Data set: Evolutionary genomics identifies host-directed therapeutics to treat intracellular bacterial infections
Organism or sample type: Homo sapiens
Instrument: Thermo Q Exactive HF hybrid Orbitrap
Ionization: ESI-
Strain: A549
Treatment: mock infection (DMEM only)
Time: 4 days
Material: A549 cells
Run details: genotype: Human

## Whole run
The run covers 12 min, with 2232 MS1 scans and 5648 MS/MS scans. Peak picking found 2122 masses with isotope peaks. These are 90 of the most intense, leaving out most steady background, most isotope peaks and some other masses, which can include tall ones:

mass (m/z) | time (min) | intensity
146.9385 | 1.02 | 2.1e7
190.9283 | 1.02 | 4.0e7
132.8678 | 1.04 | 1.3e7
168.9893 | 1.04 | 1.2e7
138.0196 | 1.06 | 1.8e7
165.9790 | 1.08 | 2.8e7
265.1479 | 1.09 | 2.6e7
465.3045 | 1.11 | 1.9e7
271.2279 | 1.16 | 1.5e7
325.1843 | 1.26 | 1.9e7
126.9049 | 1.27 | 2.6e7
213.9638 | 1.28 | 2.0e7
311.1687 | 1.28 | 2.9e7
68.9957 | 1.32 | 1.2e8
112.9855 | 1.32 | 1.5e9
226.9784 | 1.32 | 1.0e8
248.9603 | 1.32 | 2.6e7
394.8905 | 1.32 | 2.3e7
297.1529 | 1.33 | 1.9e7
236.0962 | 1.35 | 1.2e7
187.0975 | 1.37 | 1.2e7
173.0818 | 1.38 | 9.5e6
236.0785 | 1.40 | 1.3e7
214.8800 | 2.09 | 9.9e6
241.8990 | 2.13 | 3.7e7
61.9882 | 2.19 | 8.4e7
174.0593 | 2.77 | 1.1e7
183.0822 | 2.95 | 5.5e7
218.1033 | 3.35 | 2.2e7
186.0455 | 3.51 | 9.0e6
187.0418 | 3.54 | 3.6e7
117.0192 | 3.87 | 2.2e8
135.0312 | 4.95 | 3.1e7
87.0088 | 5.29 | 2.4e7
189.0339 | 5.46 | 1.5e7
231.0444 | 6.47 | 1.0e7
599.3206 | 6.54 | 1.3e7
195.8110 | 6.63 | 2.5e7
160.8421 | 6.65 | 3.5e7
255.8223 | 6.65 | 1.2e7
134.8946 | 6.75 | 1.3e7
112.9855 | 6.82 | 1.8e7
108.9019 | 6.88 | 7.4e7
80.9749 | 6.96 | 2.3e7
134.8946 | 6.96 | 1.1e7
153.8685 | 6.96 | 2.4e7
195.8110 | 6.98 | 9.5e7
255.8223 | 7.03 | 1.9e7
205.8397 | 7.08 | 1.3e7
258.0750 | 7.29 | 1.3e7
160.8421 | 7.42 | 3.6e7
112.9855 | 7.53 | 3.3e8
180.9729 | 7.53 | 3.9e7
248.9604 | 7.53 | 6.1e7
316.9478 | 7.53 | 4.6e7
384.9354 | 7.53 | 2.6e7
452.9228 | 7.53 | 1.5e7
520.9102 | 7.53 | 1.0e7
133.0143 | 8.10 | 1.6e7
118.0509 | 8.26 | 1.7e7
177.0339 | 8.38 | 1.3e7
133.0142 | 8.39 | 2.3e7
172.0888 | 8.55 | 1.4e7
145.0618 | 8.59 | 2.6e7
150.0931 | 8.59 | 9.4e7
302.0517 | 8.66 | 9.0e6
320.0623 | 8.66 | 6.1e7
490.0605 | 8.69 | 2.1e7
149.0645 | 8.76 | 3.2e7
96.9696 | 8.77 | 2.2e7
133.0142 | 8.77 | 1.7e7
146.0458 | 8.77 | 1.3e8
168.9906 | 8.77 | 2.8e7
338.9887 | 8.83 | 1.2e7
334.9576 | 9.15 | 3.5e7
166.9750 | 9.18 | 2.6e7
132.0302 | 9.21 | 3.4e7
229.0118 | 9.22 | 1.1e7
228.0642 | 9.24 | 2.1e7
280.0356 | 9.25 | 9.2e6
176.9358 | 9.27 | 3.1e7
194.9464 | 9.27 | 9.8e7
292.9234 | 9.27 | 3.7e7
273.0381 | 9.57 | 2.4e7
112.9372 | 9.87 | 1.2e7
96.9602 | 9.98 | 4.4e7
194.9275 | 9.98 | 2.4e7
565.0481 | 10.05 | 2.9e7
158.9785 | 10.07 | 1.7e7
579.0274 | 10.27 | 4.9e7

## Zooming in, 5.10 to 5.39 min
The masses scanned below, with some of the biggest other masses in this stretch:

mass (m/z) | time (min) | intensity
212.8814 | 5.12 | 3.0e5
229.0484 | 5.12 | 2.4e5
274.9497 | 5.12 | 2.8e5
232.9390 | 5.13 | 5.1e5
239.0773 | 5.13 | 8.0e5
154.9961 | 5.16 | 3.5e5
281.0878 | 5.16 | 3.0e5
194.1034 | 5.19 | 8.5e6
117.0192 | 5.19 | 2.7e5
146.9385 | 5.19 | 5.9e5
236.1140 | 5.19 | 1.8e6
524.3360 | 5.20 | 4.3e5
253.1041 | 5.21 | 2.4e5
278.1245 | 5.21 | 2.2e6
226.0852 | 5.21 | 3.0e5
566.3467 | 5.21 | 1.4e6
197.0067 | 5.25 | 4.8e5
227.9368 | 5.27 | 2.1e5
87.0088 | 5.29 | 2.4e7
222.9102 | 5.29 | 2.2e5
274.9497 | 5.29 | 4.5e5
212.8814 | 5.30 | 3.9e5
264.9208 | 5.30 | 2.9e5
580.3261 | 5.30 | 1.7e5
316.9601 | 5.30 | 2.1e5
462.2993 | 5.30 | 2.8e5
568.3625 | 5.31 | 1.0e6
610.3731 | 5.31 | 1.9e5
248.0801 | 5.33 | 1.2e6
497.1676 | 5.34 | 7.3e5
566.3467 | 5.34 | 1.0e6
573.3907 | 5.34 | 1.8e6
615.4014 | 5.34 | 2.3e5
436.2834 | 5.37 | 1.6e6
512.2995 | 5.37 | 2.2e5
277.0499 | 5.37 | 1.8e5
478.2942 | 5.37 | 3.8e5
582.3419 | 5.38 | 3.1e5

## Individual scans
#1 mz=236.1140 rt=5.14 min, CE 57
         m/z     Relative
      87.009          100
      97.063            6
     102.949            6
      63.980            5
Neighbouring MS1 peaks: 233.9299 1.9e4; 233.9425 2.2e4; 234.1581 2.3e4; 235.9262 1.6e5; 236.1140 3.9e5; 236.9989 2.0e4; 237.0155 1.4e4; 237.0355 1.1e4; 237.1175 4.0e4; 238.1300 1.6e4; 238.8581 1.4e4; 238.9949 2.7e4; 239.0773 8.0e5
Ion formula C9H18NO6-; adduct and structure open.
Assigned peaks:
m/z 87.009 C3H3O3-

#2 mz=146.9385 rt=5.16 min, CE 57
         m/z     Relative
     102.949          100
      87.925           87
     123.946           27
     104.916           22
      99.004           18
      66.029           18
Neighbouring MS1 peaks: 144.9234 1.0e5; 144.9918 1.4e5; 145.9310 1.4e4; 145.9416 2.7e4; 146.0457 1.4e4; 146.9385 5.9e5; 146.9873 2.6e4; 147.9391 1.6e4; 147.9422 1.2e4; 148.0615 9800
Reads as iron adduct ion (FeC2H3O4-).

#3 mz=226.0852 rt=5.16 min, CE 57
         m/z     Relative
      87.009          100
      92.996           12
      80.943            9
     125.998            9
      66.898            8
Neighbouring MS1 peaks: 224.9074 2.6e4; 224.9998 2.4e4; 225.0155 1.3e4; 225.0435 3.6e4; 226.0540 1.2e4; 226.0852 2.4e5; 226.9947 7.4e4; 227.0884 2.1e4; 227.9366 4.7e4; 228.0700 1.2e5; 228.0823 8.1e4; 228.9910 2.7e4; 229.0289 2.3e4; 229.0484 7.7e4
Comes out with scan 1, and together they fit one molecule, C8H17NO4, as [M+HCOO]- there and [M+Cl]- here. Going by this scan only: Ranked ion formulas (unconfirmed): C8H17ClNO4-, score 0.22; C7H17NO5P-, score 0.15. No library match.

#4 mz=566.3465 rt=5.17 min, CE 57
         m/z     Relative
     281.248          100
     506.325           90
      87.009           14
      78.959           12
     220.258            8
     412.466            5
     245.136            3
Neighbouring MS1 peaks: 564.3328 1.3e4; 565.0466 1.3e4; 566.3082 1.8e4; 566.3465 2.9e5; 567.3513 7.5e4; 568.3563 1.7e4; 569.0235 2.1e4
LPC 18:1, C26H52NO7P, [M+HCOO]-; lysophosphatidylcholine by its class-specific fragments.
Assigned peaks:
m/z 78.959 O3P-
m/z 87.009 C3H3O3-
m/z 281.248 C18H33O2-
m/z 506.325 C25H49NO7P-

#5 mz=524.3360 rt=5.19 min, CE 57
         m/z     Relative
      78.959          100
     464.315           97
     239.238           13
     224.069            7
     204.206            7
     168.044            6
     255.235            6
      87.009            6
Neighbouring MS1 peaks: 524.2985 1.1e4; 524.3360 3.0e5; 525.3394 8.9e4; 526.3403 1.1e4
Ion formula C25H51NO8P-; adduct and structure open.
Assigned peaks:
m/z 78.959 O3P-
m/z 87.009 C3H3O3-
m/z 168.044 C4H11NO4P-
m/z 224.069 C7H15NO5P-
m/z 239.238 C16H31O-
m/z 464.315 C23H47NO6P-

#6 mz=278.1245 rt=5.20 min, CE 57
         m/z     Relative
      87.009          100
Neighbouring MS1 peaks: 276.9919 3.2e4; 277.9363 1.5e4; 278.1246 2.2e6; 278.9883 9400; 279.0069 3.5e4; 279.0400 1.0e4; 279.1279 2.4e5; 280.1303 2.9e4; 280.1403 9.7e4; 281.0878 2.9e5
Ion formula C11H20NO7-; adduct and structure open.
Assigned peaks:
m/z 87.009 C3H3O3-

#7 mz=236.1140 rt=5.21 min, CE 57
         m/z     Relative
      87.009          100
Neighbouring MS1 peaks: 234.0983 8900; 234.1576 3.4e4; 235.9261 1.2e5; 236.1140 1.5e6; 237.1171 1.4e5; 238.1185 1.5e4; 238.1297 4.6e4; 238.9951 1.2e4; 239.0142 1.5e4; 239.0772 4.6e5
Ion formula C9H18NO6-; adduct and structure open.
Assigned peaks:
m/z 87.009 C3H3O3-

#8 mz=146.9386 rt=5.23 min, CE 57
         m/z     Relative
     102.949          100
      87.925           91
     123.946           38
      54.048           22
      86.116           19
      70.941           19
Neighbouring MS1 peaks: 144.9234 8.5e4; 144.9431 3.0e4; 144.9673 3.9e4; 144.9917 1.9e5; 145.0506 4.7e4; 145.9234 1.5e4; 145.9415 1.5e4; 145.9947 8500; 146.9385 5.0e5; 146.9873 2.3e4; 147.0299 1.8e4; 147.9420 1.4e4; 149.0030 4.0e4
Reads as iron adduct ion (FeC2H3O4-).

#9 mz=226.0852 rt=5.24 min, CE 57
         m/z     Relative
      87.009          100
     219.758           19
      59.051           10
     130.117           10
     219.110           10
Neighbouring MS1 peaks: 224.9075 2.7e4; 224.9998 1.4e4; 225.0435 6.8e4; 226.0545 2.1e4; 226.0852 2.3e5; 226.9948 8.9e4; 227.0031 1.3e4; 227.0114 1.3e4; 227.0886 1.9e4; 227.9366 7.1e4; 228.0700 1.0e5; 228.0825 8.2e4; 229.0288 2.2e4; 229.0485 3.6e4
Comes out with scan 1, and the two masses fit one molecule, C8H17NO4, as [M+HCOO]- there and [M+Cl]- here. From this scan alone: Ranked ion formulas (unconfirmed): C7H17NO5P-, score 0.32; C8H17ClNO4-, score 0.16. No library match.

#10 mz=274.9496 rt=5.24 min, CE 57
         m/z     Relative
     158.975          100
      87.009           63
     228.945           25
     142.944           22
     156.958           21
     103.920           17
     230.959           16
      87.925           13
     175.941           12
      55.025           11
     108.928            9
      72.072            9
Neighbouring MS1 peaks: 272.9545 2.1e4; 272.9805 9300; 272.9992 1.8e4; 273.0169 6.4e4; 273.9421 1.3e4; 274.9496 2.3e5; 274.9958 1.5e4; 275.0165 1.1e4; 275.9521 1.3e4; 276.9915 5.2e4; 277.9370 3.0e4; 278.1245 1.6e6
Likely inorganic or metal-containing ion.

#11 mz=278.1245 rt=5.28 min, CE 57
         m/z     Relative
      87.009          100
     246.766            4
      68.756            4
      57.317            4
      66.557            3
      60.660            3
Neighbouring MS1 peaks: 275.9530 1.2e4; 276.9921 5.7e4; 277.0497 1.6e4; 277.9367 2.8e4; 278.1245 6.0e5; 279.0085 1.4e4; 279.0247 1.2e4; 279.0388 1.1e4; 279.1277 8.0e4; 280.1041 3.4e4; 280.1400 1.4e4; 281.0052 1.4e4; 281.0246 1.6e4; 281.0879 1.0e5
Ion formula C11H20NO7-; adduct and structure open. This scan alone may not settle the call.
Assigned peaks:
m/z 87.009 C3H3O3-

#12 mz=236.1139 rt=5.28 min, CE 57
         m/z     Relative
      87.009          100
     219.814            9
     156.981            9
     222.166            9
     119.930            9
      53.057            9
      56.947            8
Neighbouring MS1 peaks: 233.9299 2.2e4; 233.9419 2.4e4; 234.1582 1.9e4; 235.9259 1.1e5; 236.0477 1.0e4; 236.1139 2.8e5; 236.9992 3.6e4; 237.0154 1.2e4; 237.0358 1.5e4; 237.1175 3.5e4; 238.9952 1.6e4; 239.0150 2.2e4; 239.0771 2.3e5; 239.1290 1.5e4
Ion formula probably C9H18NO6-.
Assigned peaks:
m/z 87.009 C3H3O3-

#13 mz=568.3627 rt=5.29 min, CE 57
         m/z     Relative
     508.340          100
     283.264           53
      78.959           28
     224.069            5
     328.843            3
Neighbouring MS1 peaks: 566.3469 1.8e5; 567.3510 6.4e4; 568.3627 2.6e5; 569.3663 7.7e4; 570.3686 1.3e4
LPC 18:0, C26H54NO7P, [M+HCOO]-; lysophosphatidylcholine by its class-specific fragments. The spectrum gives chain length, not branching or attachment site.
Assigned peaks:
m/z 78.959 O3P-
m/z 224.069 C7H15NO5P-
m/z 283.264 C18H35O2-
m/z 508.340 C25H51NO7P-

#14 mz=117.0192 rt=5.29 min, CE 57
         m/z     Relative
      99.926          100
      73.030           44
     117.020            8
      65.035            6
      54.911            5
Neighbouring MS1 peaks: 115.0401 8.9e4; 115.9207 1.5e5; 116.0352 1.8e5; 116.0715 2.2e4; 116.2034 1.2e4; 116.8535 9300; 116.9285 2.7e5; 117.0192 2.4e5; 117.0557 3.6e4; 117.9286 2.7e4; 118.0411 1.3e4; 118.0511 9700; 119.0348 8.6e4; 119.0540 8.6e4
Ion C4H5O4-, likely [M-H]- of C4H6O4; structure open. The spectrum may be mixed.

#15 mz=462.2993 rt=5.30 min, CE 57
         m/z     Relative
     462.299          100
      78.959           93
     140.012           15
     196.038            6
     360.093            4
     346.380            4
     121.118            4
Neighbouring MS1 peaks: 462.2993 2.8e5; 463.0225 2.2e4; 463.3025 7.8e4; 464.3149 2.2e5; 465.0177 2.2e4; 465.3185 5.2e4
Ion C23H45NO6P-, likely [M-H]- of C23H46NO6P; structure open.
Assigned peaks:
m/z 78.959 O3P-
m/z 140.012 C2H7NO4P-
m/z 196.038 C5H11NO5P-
m/z 462.299 precursor

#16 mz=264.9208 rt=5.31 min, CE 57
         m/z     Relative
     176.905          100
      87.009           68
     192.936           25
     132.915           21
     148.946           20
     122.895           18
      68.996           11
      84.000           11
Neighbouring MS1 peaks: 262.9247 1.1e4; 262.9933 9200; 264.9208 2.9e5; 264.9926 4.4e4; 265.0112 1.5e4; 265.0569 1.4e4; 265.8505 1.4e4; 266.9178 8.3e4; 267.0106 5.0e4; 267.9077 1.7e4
Likely inorganic or metal-containing ion.

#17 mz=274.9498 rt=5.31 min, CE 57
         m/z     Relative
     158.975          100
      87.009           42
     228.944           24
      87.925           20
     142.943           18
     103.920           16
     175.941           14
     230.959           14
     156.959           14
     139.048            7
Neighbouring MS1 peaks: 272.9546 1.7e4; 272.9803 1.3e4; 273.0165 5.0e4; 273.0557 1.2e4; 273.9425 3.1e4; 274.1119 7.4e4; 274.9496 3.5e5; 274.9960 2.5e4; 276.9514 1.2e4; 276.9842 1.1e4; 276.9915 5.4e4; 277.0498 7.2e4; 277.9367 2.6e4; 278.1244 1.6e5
Likely inorganic or metal-containing ion.

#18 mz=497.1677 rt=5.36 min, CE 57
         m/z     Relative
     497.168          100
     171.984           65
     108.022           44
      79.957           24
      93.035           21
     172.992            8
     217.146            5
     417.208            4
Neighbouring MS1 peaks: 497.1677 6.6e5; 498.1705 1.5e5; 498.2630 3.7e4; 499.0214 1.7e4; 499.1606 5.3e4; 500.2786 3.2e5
Ion C24H33O7S2-, likely [M-H]- of C24H34O7S2; structure open. Class: Benzene and substituted derivatives.
Assigned peaks:
m/z 93.035 C6H5O-
m/z 108.022 C6H4O2-•
m/z 171.984 C6H4O4S-•
m/z 172.992 C6H5O4S-
m/z 497.168 precursor
Structure candidates for C24H34O7S2 [M-H]-, most likely first:
4-dodecyl-2-(4-sulfophenoxy)benzenesulfonic acid, CCCCCCCCCCCCc1ccc(S(=O)(=O)O)c(Oc2ccc(S(=O)(=O)O)cc2)c1 0.22
2-dodecyl-4-(4-sulfophenoxy)benzenesulfonic acid, CCCCCCCCCCCCc1cc(Oc2ccc(S(=O)(=O)O)cc2)ccc1S(=O)(=O)O 0.07
2-dodecyl-6-(4-sulfophenoxy)benzenesulfonic acid, CCCCCCCCCCCCc1cccc(Oc2ccc(S(=O)(=O)O)cc2)c1S(=O)(=O)O 0.07
2-dodecyl-3-(2-sulfophenoxy)benzenesulfonic acid, CCCCCCCCCCCCc1c(Oc2ccccc2S(=O)(=O)O)cccc1S(=O)(=O)O 0.05
5-dodecyl-2-(4-sulfophenoxy)benzenesulfonic acid, CCCCCCCCCCCCc1ccc(Oc2ccc(S(=O)(=O)O)cc2)c(S(=O)(=O)O)c1 0.04
other 0.55

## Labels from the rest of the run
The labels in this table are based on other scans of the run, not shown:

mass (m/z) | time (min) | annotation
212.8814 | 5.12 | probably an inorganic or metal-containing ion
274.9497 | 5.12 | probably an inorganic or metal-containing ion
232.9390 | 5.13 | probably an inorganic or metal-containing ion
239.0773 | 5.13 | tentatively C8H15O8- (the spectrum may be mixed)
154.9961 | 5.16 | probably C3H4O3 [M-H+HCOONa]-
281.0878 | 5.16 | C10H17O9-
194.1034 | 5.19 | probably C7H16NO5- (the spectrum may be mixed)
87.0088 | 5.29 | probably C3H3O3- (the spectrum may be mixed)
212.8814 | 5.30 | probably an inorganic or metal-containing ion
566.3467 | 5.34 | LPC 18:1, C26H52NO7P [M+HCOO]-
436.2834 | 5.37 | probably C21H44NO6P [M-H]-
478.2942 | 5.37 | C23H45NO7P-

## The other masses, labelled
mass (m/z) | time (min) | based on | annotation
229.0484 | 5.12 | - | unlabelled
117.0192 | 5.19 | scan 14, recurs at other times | probably C4H6O4 [M-H]- (the spectrum may be mixed) (perhaps background, or a peak's tail)
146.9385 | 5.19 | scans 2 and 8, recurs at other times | probably an iron adduct ion (perhaps background, or a peak's tail)
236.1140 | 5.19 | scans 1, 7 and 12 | C9H18NO6-, which with 226.0852 and 253.1041 fits [M+HCOO]- of C8H17NO4
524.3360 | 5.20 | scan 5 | C25H51NO8P-
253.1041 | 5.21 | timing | probably [M+NO3]- of the molecule that gives 236.1140 (C8H17NO4)
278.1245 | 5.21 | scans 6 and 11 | C11H20NO7-
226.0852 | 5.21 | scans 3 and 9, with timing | probably [M+Cl]- of the molecule that gives 236.1140 (C8H17NO4)
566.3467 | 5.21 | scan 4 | LPC 18:1, C26H52NO7P [M+HCOO]-
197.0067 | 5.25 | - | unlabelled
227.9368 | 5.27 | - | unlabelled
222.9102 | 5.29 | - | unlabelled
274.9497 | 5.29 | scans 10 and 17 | probably an inorganic or metal-containing ion
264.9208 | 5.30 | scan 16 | probably an inorganic or metal-containing ion
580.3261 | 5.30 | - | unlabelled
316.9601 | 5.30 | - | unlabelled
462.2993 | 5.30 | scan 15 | probably C23H46NO6P [M-H]-
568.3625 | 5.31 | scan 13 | LPC 18:0, C26H54NO7P [M+HCOO]-
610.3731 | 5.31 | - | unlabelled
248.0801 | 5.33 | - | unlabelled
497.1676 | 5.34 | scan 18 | probably C24H34O7S2 [M-H]-
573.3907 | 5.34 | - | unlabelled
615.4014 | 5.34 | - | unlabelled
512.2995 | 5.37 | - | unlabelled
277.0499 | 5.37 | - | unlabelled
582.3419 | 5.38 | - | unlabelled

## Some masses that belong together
- At 5.19 min, 3 masses probably come from one molecule, C8H17NO4: 236.1140 [M+HCOO]-, 226.0852 [M+Cl]- and 253.1041 [M+NO3]-.